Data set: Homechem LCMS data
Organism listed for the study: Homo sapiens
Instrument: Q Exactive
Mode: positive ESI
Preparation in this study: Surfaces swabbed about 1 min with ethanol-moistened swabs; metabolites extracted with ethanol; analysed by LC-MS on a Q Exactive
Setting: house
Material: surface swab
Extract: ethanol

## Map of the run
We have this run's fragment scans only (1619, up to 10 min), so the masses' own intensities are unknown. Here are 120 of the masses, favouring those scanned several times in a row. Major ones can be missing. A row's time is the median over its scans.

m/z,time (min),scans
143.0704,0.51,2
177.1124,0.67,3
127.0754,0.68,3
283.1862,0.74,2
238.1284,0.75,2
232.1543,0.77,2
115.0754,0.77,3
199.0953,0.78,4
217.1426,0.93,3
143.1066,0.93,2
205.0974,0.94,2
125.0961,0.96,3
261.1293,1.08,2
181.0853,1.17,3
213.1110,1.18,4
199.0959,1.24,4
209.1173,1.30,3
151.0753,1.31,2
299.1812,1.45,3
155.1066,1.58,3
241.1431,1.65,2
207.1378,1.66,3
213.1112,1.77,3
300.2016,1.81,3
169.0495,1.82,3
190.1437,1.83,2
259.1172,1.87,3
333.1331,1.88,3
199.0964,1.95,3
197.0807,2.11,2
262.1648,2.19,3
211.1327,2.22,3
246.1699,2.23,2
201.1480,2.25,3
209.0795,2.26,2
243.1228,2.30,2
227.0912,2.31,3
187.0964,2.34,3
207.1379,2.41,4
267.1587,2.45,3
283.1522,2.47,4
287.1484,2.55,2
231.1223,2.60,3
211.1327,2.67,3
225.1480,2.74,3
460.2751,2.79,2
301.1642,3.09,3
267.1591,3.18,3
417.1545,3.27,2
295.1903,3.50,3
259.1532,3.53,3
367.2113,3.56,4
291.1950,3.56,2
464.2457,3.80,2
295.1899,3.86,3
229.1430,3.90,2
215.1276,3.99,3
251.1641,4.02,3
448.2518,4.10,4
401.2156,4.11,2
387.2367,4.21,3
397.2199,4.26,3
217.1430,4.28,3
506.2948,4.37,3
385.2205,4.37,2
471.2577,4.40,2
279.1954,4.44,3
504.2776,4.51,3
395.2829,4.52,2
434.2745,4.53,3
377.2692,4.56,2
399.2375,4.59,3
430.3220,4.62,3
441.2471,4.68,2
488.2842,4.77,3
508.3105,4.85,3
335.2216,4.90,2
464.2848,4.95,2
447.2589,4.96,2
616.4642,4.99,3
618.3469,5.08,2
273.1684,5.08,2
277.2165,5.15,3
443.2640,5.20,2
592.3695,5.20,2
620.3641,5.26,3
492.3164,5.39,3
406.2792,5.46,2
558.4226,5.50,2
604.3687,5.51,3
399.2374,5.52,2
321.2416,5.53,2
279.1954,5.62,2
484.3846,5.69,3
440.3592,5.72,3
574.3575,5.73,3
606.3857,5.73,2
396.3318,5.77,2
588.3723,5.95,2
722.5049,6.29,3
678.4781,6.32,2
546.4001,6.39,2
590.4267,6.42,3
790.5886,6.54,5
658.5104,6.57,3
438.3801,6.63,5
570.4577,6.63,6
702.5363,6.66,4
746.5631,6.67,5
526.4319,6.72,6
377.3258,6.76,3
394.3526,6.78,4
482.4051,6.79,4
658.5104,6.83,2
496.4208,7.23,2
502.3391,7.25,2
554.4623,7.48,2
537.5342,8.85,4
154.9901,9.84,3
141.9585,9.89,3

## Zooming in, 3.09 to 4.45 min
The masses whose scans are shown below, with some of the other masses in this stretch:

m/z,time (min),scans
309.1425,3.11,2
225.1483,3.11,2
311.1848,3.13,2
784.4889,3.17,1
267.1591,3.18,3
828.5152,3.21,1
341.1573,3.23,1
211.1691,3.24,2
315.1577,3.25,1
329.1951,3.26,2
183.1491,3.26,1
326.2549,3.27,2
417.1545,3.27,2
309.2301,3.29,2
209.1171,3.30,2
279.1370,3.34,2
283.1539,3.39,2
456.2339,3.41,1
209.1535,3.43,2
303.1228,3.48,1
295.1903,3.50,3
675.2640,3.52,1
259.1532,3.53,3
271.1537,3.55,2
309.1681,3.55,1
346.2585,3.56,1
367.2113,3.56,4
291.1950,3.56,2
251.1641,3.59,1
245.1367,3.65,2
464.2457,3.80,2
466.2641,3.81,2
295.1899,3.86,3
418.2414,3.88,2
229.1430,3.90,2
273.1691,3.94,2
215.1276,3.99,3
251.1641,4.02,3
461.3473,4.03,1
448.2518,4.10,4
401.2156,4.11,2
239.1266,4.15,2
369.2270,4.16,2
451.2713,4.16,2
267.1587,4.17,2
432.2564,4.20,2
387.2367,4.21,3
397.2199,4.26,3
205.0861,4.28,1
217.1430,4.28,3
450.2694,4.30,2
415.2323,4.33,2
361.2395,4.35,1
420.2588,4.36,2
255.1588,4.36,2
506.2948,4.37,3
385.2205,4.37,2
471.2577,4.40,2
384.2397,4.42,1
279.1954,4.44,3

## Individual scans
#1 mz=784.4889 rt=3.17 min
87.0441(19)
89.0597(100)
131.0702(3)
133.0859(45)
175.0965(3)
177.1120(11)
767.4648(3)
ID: [M+NH4]+ of C34H70O18, probably HO-PEG17-OH, OCCOCCOCCOCCOCCOCCOCCOCCOCCOCCOCCOCCOCCOCCOCCOCCOCCO. (p = 0.87). Class: Organooxygen compounds.
Fragment ions: 87.0441 C4H7O2+; 89.0597 C4H9O2+ (piece *CCOCCO); 133.0859 C6H13O3+ (piece *CCOCCOCCO); 177.1120 C8H17O4+ (piece *CCOCCOCCOCCO)
Structure candidates for C34H70O18 [M+NH4]+, most likely first: HO-PEG17-OH, OCCOCCOCCOCCOCCOCCOCCOCCOCCOCCOCCOCCOCCOCCOCCOCCOCCO (87%); none of these (13%)

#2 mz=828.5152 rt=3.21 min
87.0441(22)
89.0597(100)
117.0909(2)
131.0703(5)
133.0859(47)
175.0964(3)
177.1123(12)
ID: [M+NH4]+ of C36H74O19, probably OCCOCCOCCOCCOCCOCCOCCOCCOCCOCCOCCOCCOCCOCCOCCOCCOCCOCCO. (p = 0.70).
Fragment ions: 87.0441 C4H7O2+; 89.0597 C4H9O2+ (piece *CCOCCO); 131.0703 C6H11O3+; 133.0859 C6H13O3+ (piece *CCOCCOCCO); 177.1123 C8H17O4+ (piece *CCOCCOCCOCCO)
Structure candidates for C36H74O19 [M+NH4]+, most likely first: OCCOCCOCCOCCOCCOCCOCCOCCOCCOCCOCCOCCOCCOCCOCCOCCOCCOCCO (70%); none of these (30%)

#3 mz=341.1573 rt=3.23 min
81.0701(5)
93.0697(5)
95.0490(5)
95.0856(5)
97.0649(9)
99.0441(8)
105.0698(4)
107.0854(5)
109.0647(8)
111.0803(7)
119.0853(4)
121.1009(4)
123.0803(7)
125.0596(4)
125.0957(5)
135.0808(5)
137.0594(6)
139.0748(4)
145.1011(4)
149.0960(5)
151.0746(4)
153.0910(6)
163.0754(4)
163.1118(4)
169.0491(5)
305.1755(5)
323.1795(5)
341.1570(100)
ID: C15H26NaO7+; most likely C15H26O7 as [M+Na]+. No structure assigned. Another ion of the same compound would help confirm this. (p = 0.81).
Fragment ions: 81.0701 C6H9+; 93.0697 C7H9+; 95.0490 C6H7O+; 95.0856 C7H11+; 97.0649 C6H9O+; 99.0441 C5H7O2+; 105.0698 C8H9+; 107.0854 C8H11+; 109.0647 C7H9O+; 111.0803 C7H11O+; 119.0853 C9H11+; 121.1009 C9H13+; 123.0803 C8H11O+; 125.0596 C7H9O2+; 125.0957 C8H13O+; 135.0808 C9H11O+; 137.0594 C8H9O2+; 139.0748 C8H11O2+; 145.1011 C11H13+; 149.0960 C10H13O+; 151.0746 C9H11O2+; 153.0910 C9H13O2+; 163.0754 C10H11O2+; 163.1118 C11H15O+; 169.0491 C8H9O4+; 341.1570 precursor

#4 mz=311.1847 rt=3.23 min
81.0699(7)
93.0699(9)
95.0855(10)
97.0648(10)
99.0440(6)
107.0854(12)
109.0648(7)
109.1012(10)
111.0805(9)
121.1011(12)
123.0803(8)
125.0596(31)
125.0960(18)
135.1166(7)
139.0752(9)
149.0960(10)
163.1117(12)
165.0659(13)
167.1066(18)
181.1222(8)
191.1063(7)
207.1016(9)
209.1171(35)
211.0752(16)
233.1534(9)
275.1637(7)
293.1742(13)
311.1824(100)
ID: Losses from the precursor: H2O to 293.1742, 2 H2O to 275.1637. Candidate ion formulas, none certain: C17H27O5+ 0.89. If C17H27O5+: assigned ions: 293.1742 C17H25O4+, 275.1637 C17H23O3+, 233.1534 C15H21O2+, 209.1171 C12H17O3+, 207.1016 C12H15O3+, 191.1063 C12H15O2+, 181.1222 C11H17O2+, 167.1066 C10H15O2+, 163.1117 C11H15O+, 149.0960 C10H13O+, 139.0752 C8H11O2+, 135.1166 C10H15+, 125.0960 C8H13O+, 125.0596 C7H9O2+, 123.0803 C8H11O+, 121.1011 C9H13+, 111.0805 C7H11O+, 109.1012 C8H13+, 109.0648 C7H9O+, 107.0854 C8H11+, 99.0440 C5H7O2+, 97.0648 C6H9O+, 95.0855 C7H11+, 93.0699 C7H9+, 81.0699 C6H9+. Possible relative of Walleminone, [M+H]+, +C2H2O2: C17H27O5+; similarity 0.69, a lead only.

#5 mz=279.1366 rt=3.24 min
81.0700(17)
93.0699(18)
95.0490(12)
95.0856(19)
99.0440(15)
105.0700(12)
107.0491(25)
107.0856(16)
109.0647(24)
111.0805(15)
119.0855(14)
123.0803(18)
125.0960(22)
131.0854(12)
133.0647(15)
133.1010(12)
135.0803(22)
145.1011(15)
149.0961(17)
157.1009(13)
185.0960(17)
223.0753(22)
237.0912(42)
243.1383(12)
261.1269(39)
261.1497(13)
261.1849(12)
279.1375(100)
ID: Tentative composition C19H19O2+. A better scan would help confirm this. (p = 0.58).
Fragment ions: 81.0700 C6H9+; 93.0699 C7H9+; 95.0490 C6H7O+; 95.0856 C7H11+; 99.0440 C5H7O2+; 105.0700 C8H9+; 107.0491 C7H7O+; 107.0856 C8H11+; 109.0647 C7H9O+; 111.0805 C7H11O+; 119.0855 C9H11+; 123.0803 C8H11O+; 125.0960 C8H13O+; 131.0854 C10H11+; 133.0647 C9H9O+; 133.1010 C10H13+; 135.0803 C9H11O+; 145.1011 C11H13+; 149.0961 C10H13O+; 157.1009 C12H13+; 185.0960 C13H13O+; 223.0753 C15H11O2+; 237.0912 C16H13O2+; 261.1269 C19H17O+; 279.1375 precursor
Structure candidates for C19H18O2 [M+H]+, most likely first: Oc1ccc2cc1Oc1ccc(cc1)CCC=CC=CC2 (14%); none of these (86%)

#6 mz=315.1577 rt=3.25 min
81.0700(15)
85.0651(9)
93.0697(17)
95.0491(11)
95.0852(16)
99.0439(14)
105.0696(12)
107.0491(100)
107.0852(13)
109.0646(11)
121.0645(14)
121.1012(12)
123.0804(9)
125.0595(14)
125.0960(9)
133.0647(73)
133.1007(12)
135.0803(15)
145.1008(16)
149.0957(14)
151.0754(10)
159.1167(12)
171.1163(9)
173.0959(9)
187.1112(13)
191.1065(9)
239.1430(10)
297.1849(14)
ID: Tentative composition C19H23O4+. A better scan would help confirm this. (p = 0.82).
Fragment ions: 81.0700 C6H9+; 85.0651 C5H9O+; 93.0697 C7H9+; 95.0491 C6H7O+; 95.0852 C7H11+; 99.0439 C5H7O2+; 105.0696 C8H9+; 107.0491 C7H7O+; 107.0852 C8H11+; 109.0646 C7H9O+; 121.0645 C8H9O+; 121.1012 C9H13+; 123.0804 C8H11O+; 125.0595 C7H9O2+; 125.0960 C8H13O+; 133.0647 C9H9O+; 133.1007 C10H13+; 135.0803 C9H11O+; 145.1008 C11H13+; 149.0957 C10H13O+; 151.0754 C9H11O2+; 159.1167 C12H15+; 171.1163 C13H15+; 173.0959 C12H13O+; 187.1112 C13H15O+; 191.1065 C12H15O2+; 239.1430 C17H19O+
Structure candidates for C19H22O4 [M+H]+, most likely first: Platyphyllonol, O=C(CCc1ccc(O)cc1)CC(O)CCc1ccc(O)cc1 (19%); none of these (81%)

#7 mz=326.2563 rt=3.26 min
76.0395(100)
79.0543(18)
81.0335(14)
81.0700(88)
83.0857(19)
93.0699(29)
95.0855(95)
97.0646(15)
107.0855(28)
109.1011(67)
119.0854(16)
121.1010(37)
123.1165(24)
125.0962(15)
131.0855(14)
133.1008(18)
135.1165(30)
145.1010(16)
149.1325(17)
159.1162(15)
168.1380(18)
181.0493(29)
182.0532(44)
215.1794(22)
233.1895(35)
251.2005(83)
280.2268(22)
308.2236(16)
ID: Fragments with one fitting formula: 159.1162 C12H15+, 149.1325 C11H17+, 145.1010 C11H13+, 135.1165 C10H15+, 133.1008 C10H13+, 131.0855 C10H11+, 125.0962 C8H13O+, 123.1165 C9H15+, 121.1010 C9H13+, 119.0854 C9H11+, 109.1011 C8H13+, 107.0855 C8H11+, 97.0646 C6H9O+, 95.0855 C7H11+, 93.0699 C7H9+, 83.0857 C6H11+, 81.0700 C6H9+, 81.0335 C5H5O+, 79.0543 C6H7+, 76.0395 C2H6NO2+.

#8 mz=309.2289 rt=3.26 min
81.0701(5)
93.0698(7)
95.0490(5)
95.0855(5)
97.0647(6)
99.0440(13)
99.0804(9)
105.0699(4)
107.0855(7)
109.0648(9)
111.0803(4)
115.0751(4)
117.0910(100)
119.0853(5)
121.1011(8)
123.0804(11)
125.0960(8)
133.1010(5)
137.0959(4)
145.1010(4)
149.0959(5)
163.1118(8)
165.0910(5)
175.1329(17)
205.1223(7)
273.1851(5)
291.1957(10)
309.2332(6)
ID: Fragments with one fitting formula: 133.1010 C10H13+, 121.1011 C9H13+, 119.0853 C9H11+, 117.0910 C6H13O2+, 109.0648 C7H9O+, 107.0855 C8H11+, 99.0804 C6H11O+, 99.0440 C5H7O2+, 97.0647 C6H9O+, 93.0698 C7H9+.

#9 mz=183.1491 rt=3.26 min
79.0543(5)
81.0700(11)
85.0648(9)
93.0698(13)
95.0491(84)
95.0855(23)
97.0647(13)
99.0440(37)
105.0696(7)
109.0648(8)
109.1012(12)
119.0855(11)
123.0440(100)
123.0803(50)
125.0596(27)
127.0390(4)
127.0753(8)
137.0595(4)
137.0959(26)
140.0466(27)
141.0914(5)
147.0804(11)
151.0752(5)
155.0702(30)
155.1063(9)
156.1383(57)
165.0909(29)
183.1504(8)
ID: C10H19N2O+; most likely C10H18N2O as [M+H]+. No structure assigned. A better scan would help confirm this. (p = 0.78).
Fragment ions: 79.0543 C6H7+; 81.0700 C6H9+; 85.0648 C5H9O+; 93.0698 C7H9+; 95.0491 C6H7O+; 95.0855 C7H11+; 97.0647 C6H9O+; 105.0696 C8H9+; 109.0648 C7H9O+; 109.1012 C8H13+; 119.0855 C9H11+; 123.0803 C8H11O+; 137.0959 C9H13O+; 156.1383 C9H18NO+; 183.1504 precursor

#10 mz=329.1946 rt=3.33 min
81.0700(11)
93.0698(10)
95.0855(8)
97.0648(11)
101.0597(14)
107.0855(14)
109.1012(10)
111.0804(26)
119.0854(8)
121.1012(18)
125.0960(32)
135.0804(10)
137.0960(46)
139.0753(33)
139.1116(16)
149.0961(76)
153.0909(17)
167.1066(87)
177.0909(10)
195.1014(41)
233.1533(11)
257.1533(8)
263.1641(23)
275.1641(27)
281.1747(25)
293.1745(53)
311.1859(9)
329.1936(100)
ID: Losses from the precursor: 2 H2O to 293.1745, 3 H2O to 275.1641. Candidate ion formulas, none certain: C17H29O6+ 0.84. If C17H29O6+: assigned product ions: 311.1859 C17H27O5+, 293.1745 C17H25O4+, 281.1747 C16H25O4+, 275.1641 C17H23O3+, 263.1641 C16H23O3+, 257.1533 C17H21O2+, 233.1533 C15H21O2+, 195.1014 C11H15O3+, 177.0909 C11H13O2+, 167.1066 C10H15O2+, 153.0909 C9H13O2+, 149.0961 C10H13O+, 139.1116 C9H15O+, 139.0753 C8H11O2+, 137.0960 C9H13O+, 135.0804 C9H11O+, 125.0960 C8H13O+, 121.1012 C9H13+, 119.0854 C9H11+, 111.0804 C7H11O+, 109.1012 C8H13+, 107.0855 C8H11+, 101.0597 C5H9O2+, 97.0648 C6H9O+, 95.0855 C7H11+, 93.0698 C7H9+, 81.0700 C6H9+.

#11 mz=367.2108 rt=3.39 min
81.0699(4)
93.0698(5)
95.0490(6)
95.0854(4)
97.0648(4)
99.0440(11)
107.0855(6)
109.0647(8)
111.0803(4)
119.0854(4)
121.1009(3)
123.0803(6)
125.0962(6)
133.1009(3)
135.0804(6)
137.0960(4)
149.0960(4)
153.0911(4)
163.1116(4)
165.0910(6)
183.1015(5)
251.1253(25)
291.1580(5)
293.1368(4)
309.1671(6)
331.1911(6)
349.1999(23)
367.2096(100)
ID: Tentative composition C18H32NaO6+. (p = 0.77).
Fragment ions: 81.0699 C6H9+; 93.0698 C7H9+; 95.0490 C6H7O+; 95.0854 C7H11+; 97.0648 C6H9O+; 99.0440 C5H7O2+; 107.0855 C8H11+; 109.0647 C7H9O+; 111.0803 C7H11O+; 119.0854 C9H11+; 121.1009 C9H13+; 123.0803 C8H11O+; 125.0962 C8H13O+; 133.1009 C10H13+; 135.0804 C9H11O+; 137.0960 C9H13O+; 149.0960 C10H13O+; 153.0911 C9H13O2+; 163.1116 C11H15O+; 165.0910 C10H13O2+; 183.1015 C10H15O3+; 251.1253 C12H20NaO4+; 293.1368 C14H22NaO5+; 309.1671 C15H26NaO5+; 367.2096 precursor

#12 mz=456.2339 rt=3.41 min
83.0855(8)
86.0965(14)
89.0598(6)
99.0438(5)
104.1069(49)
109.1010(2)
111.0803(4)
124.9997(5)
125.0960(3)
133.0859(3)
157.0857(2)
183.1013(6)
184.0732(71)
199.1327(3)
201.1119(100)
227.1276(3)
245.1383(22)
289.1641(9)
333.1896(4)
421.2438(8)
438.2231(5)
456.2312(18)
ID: Tentatively the lipid LPC 11:1;O2 (C19H38NO9P, [M+H]+). A better scan would help confirm this. (p = 0.75).
Fragment ions: 83.0855 C6H11+; 86.0965 C5H12N+; 89.0598 C4H9O2+; 99.0438 C5H7O2+; 104.1069 C5H14NO+; 124.9997 C2H6O4P+; 183.1013 C10H15O3+; 184.0732 C5H15NO4P+; 201.1119 C10H17O4+; 245.1383 C12H21O5+; 289.1641 C14H25O6+; 456.2312 precursor

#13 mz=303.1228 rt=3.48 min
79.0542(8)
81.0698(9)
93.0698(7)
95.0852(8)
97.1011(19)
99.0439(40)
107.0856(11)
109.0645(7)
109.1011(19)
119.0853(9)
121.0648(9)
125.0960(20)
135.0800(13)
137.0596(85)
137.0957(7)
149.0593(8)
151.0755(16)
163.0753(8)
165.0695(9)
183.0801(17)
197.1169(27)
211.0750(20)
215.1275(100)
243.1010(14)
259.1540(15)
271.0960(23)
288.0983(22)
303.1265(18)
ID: Ion formula C17H19O5+; adduct and structure open. A better scan would help confirm this. (p = 0.97).
Fragment ions: 79.0542 C6H7+; 81.0698 C6H9+; 93.0698 C7H9+; 95.0852 C7H11+; 97.1011 C7H13+; 99.0439 C5H7O2+; 107.0856 C8H11+; 109.0645 C7H9O+; 109.1011 C8H13+; 119.0853 C9H11+; 121.0648 C8H9O+; 125.0960 C8H13O+; 135.0800 C9H11O+; 137.0596 C8H9O2+; 137.0957 C9H13O+; 149.0593 C9H9O2+; 151.0755 C9H11O2+; 163.0753 C10H11O2+; 165.0695 C13H9+; 183.0801 C13H11O+; 211.0750 C14H11O2+; 243.1010 C15H15O3+; 271.0960 C16H15O4+; 288.0983 C16H16O5+•

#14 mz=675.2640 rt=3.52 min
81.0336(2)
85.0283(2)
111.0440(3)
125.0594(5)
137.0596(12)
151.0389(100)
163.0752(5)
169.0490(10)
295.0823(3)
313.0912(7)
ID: [M+H]+ of C34H42O14; a weak lead is COc1cc(CC(CO)C(CO)Cc2ccc(OC3OC(COC(=O)c4ccc(O)c(OC)c4)C(O)C(O)C3O)c(OC)c2)ccc1O or something close to it. (p = 0.52).
Fragment ions: 125.0594 C7H9O2+; 137.0596 C8H9O2+; 151.0389 C8H7O3+; 163.0752 C10H11O2+; 169.0490 C8H9O4+; 313.0912 C14H17O8+
Structure candidates for C34H42O14 [M+H]+, most likely first: COc1cc(CC(CO)C(CO)Cc2ccc(OC3OC(COC(=O)c4ccc(O)c(OC)c4)C(O)C(O)C3O)c(OC)c2)ccc1O (41%); none of these (59%)

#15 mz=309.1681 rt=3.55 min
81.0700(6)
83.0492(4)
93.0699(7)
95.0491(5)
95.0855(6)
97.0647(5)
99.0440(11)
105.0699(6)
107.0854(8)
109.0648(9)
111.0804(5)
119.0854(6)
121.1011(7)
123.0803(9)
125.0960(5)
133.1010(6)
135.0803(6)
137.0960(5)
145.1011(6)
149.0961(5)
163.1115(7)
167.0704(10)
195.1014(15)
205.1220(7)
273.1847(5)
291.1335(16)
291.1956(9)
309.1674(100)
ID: Fragments with one fitting formula: 167.0704 C9H11O3+, 163.1115 C11H15O+, 149.0961 C10H13O+, 145.1011 C11H13+, 137.0960 C9H13O+, 135.0803 C9H11O+, 133.1010 C10H13+, 125.0960 C8H13O+, 123.0803 C8H11O+, 121.1011 C9H13+, 119.0854 C9H11+, 111.0804 C7H11O+, 109.0648 C7H9O+, 107.0854 C8H11+, 105.0699 C8H9+, 99.0440 C5H7O2+, 97.0647 C6H9O+, 95.0855 C7H11+, 95.0491 C6H7O+, 93.0699 C7H9+, 83.0492 C5H7O+, 81.0700 C6H9+.

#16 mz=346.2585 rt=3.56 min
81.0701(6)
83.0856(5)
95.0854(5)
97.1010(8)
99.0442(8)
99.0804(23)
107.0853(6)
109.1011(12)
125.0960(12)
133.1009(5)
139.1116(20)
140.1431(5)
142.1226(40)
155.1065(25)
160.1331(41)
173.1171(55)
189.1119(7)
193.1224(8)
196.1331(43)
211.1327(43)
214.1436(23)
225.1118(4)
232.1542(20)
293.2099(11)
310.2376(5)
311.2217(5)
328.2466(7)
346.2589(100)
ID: C18H36NO5+; most likely C18H35NO5 as [M+H]+. No structure assigned. (p = 0.89).
Fragment ions: 81.0701 C6H9+; 83.0856 C6H11+; 95.0854 C7H11+; 97.1010 C7H13+; 99.0442 C5H7O2+; 99.0804 C6H11O+; 107.0853 C8H11+; 109.1011 C8H13+; 125.0960 C8H13O+; 133.1009 C10H13+; 139.1116 C9H15O+; 140.1431 C9H18N+; 142.1226 C8H16NO+; 155.1065 C9H15O2+; 160.1331 C8H18NO2+; 173.1171 C9H17O3+; 189.1119 C9H17O4+; 214.1436 C11H20NO3+; 232.1542 C11H22NO4+; 293.2099 C18H29O3+; 310.2376 C18H32NO3+; 311.2217 C18H31O4+; 346.2589 precursor

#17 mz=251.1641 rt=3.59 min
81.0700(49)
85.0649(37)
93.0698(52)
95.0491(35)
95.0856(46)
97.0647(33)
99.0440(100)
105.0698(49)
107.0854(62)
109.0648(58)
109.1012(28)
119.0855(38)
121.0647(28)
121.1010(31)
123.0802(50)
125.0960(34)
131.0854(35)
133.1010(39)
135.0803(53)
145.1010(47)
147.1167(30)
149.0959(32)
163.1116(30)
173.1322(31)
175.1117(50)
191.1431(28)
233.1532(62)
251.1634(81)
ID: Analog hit: 8-[3-oxo-2-[(E)-pent-2-enyl]cyclopenten-1-yl]octanoic acid | CCC=CCC1=C(CCCCCCCC(=O)O)CCC1=O | [M+H]+ | delta -42.0470 | -C3H6. Ion C15H23O3+, neutral C15H22O3. The link is tentative.
Fragment ions: 81.0700 C6H9+; 93.0698 C7H9+; 95.0491 C6H7O+; 95.0856 C7H11+; 97.0647 C6H9O+; 105.0698 C8H9+; 107.0854 C8H11+; 109.0648 C7H9O+; 109.1012 C8H13+; 119.0855 C9H11+; 121.0647 C8H9O+; 121.1010 C9H13+; 123.0802 C8H11O+; 131.0854 C10H11+; 133.1010 C10H13+; 135.0803 C9H11O+; 145.1010 C11H13+; 147.1167 C11H15+; 149.0959 C10H13O+; 163.1116 C11H15O+; 173.1322 C13H17+; 175.1117 C12H15O+; 191.1431 C13H19O+; 233.1532 C15H21O2+; 251.1634 precursor

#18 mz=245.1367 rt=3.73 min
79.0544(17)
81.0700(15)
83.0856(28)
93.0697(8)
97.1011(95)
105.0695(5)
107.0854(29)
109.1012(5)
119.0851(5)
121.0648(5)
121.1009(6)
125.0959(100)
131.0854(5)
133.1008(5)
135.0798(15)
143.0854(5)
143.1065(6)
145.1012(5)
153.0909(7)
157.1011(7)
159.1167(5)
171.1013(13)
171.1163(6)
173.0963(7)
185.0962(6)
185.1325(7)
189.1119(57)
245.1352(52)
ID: Ion formula C10H22NaO5+; adduct and structure open. May be an in-source fragment. (p = 0.96).
Fragment ions: 79.0544 C6H7+; 81.0700 C6H9+; 83.0856 C6H11+; 93.0697 C7H9+; 97.1011 C7H13+; 105.0695 C8H9+; 107.0854 C8H11+; 109.1012 C8H13+; 119.0851 C9H11+; 121.0648 C8H9O+; 121.1009 C9H13+; 125.0959 C8H13O+; 131.0854 C10H11+; 133.1008 C10H13+; 135.0798 C9H11O+; 143.1065 C8H15O2+; 153.0909 C9H13O2+; 171.1013 C9H15O3+; 189.1119 C9H17O4+; 245.1352 precursor

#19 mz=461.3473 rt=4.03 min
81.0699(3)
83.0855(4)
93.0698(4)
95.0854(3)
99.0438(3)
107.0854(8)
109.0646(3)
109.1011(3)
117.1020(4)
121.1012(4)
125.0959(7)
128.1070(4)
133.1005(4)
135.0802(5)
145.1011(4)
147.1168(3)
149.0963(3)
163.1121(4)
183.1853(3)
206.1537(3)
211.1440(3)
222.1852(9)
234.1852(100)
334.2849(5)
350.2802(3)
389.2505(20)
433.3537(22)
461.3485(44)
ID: Losses from the precursor: CO to 433.3537. Fragments with one fitting formula: 125.0959 C8H13O+, 107.0854 C8H11+.

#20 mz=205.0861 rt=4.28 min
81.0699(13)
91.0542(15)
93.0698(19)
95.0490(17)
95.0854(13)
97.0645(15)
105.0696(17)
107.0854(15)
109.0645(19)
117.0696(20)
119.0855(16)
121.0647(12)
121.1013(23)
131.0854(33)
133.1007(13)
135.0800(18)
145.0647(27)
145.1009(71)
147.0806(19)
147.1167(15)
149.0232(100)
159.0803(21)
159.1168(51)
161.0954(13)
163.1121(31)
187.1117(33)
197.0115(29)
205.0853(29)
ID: Ion formula C12H13O3+; adduct and structure open. (p = 1.00).
Fragment ions: 81.0699 C6H9+; 91.0542 C7H7+; 93.0698 C7H9+; 95.0490 C6H7O+; 97.0645 C6H9O+; 105.0696 C8H9+; 107.0854 C8H11+; 109.0645 C7H9O+; 117.0696 C9H9+; 119.0855 C9H11+; 121.0647 C8H9O+; 121.1013 C9H13+; 131.0854 C10H11+; 133.1007 C10H13+; 135.0800 C9H11O+; 145.0647 C10H9O+; 147.0806 C10H11O+; 149.0232 C8H5O3+; 159.0803 C11H11O+; 161.0954 C11H13O+; 205.0853 precursor

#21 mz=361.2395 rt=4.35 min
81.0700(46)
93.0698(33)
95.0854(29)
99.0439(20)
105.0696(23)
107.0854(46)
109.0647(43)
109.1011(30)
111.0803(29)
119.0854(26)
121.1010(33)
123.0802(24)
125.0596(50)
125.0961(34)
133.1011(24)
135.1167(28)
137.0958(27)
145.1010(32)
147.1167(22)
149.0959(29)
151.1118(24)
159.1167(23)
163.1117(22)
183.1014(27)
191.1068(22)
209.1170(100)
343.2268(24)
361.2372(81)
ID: Fragments with one fitting formula: 159.1167 C12H15+, 151.1118 C10H15O+, 149.0959 C10H13O+, 147.1167 C11H15+, 145.1010 C11H13+, 137.0958 C9H13O+, 135.1167 C10H15+, 133.1011 C10H13+, 125.0961 C8H13O+, 125.0596 C7H9O2+, 123.0802 C8H11O+, 121.1010 C9H13+, 119.0854 C9H11+, 111.0803 C7H11O+, 109.1011 C8H13+, 109.0647 C7H9O+, 107.0854 C8H11+, 105.0696 C8H9+, 99.0439 C5H7O2+, 95.0854 C7H11+, 93.0698 C7H9+, 81.0700 C6H9+. Candidate ion formulas, none certain: C19H37O4S+ 0.15.

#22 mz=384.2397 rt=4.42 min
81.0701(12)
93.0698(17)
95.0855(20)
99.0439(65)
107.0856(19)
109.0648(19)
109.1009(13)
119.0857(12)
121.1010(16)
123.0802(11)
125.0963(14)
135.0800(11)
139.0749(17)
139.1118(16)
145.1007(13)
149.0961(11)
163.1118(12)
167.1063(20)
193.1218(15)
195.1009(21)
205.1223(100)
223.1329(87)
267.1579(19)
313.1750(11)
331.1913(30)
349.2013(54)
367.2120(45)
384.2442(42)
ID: C20H34NO6+; most likely C20H30O6 as [M+NH4]+. No structure assigned. (p = 0.95).
Fragment ions: 81.0701 C6H9+; 93.0698 C7H9+; 95.0855 C7H11+; 99.0439 C5H7O2+; 107.0856 C8H11+; 109.0648 C7H9O+; 109.1009 C8H13+; 119.0857 C9H11+; 121.1010 C9H13+; 123.0802 C8H11O+; 125.0963 C8H13O+; 135.0800 C9H11O+; 139.0749 C8H11O2+; 139.1118 C9H15O+; 145.1007 C11H13+; 149.0961 C10H13O+; 163.1118 C11H15O+; 167.1063 C10H15O2+; 193.1218 C12H17O2+; 195.1009 C11H15O3+; 205.1223 C13H17O2+; 223.1329 C13H19O3+; 267.1579 C15H23O4+; 331.1913 C20H27O4+; 349.2013 C20H29O5+; 367.2120 C20H31O6+

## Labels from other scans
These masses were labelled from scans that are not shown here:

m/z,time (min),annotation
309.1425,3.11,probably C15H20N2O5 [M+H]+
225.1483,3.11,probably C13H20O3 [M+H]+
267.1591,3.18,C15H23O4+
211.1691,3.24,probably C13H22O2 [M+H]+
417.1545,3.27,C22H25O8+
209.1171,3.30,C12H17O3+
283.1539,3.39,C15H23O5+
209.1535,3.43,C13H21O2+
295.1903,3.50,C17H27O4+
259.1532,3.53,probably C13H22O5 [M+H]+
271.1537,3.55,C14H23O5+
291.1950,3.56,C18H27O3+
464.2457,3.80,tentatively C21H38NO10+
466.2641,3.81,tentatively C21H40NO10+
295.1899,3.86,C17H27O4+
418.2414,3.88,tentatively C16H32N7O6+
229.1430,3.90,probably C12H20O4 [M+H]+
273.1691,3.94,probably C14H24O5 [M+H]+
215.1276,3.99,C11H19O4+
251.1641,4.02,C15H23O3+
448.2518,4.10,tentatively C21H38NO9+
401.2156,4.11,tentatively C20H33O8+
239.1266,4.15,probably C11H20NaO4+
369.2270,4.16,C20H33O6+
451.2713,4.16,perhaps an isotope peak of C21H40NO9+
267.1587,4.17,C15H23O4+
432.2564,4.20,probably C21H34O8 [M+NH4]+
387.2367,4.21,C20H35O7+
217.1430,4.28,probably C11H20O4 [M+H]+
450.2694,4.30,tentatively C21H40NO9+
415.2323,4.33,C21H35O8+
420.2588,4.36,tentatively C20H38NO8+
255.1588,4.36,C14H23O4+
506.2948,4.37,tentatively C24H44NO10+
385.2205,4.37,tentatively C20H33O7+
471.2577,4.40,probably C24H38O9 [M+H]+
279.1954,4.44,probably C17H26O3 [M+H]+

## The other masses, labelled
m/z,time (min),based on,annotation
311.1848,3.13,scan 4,unknown
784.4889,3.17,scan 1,"likely HO-PEG17-OH, C34H70O18 [M+NH4]+, usually a lab contaminant"
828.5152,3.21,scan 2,"likely OCCOCCOCCOCCOCCOCCOCCOCCOCCOCCOCCOCCOCCOCCOCCOCCOCCOCCO, C36H74O19 [M+NH4]+, usually a lab contaminant"
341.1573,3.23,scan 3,probably C15H26O7 [M+Na]+
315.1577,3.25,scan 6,tentatively C19H23O4+
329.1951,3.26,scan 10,unknown
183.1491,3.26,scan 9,probably C10H18N2O [M+H]+
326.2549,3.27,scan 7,unknown
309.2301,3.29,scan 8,unknown
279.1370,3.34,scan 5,tentatively C19H19O2+
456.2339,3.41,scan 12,"tentatively LPC 11:1;O2, C19H38NO9P [M+H]+"
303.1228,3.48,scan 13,probably C17H19O5+
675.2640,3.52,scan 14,"tentatively COc1cc(CC(CO)C(CO)Cc2ccc(OC3OC(COC(=O)c4ccc(O)c(OC)c4)C(O)C(O)C3O)c(OC)c2)ccc1O or an isomer, C34H42O14 [M+H]+"
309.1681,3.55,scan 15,unknown
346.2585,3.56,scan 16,probably C18H35NO5 [M+H]+
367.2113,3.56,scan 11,tentatively C18H32NaO6+
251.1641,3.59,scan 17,probably C15H22O3 [M+H]+
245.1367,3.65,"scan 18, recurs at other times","probably C10H22NaO5+ (perhaps background, or a peak's tail)"
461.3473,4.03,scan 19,unknown
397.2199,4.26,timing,probably [M+H-H2O]+ of the molecule that gives 432.2564 (C21H34O8)
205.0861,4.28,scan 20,C12H13O3+
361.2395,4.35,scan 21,unknown
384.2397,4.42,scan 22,probably C20H30O6 [M+NH4]+

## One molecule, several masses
- At 4.20 min, 2 masses probably come from one molecule, C21H34O8: 432.2564 [M+NH4]+ and 397.2199 [M+H-H2O]+.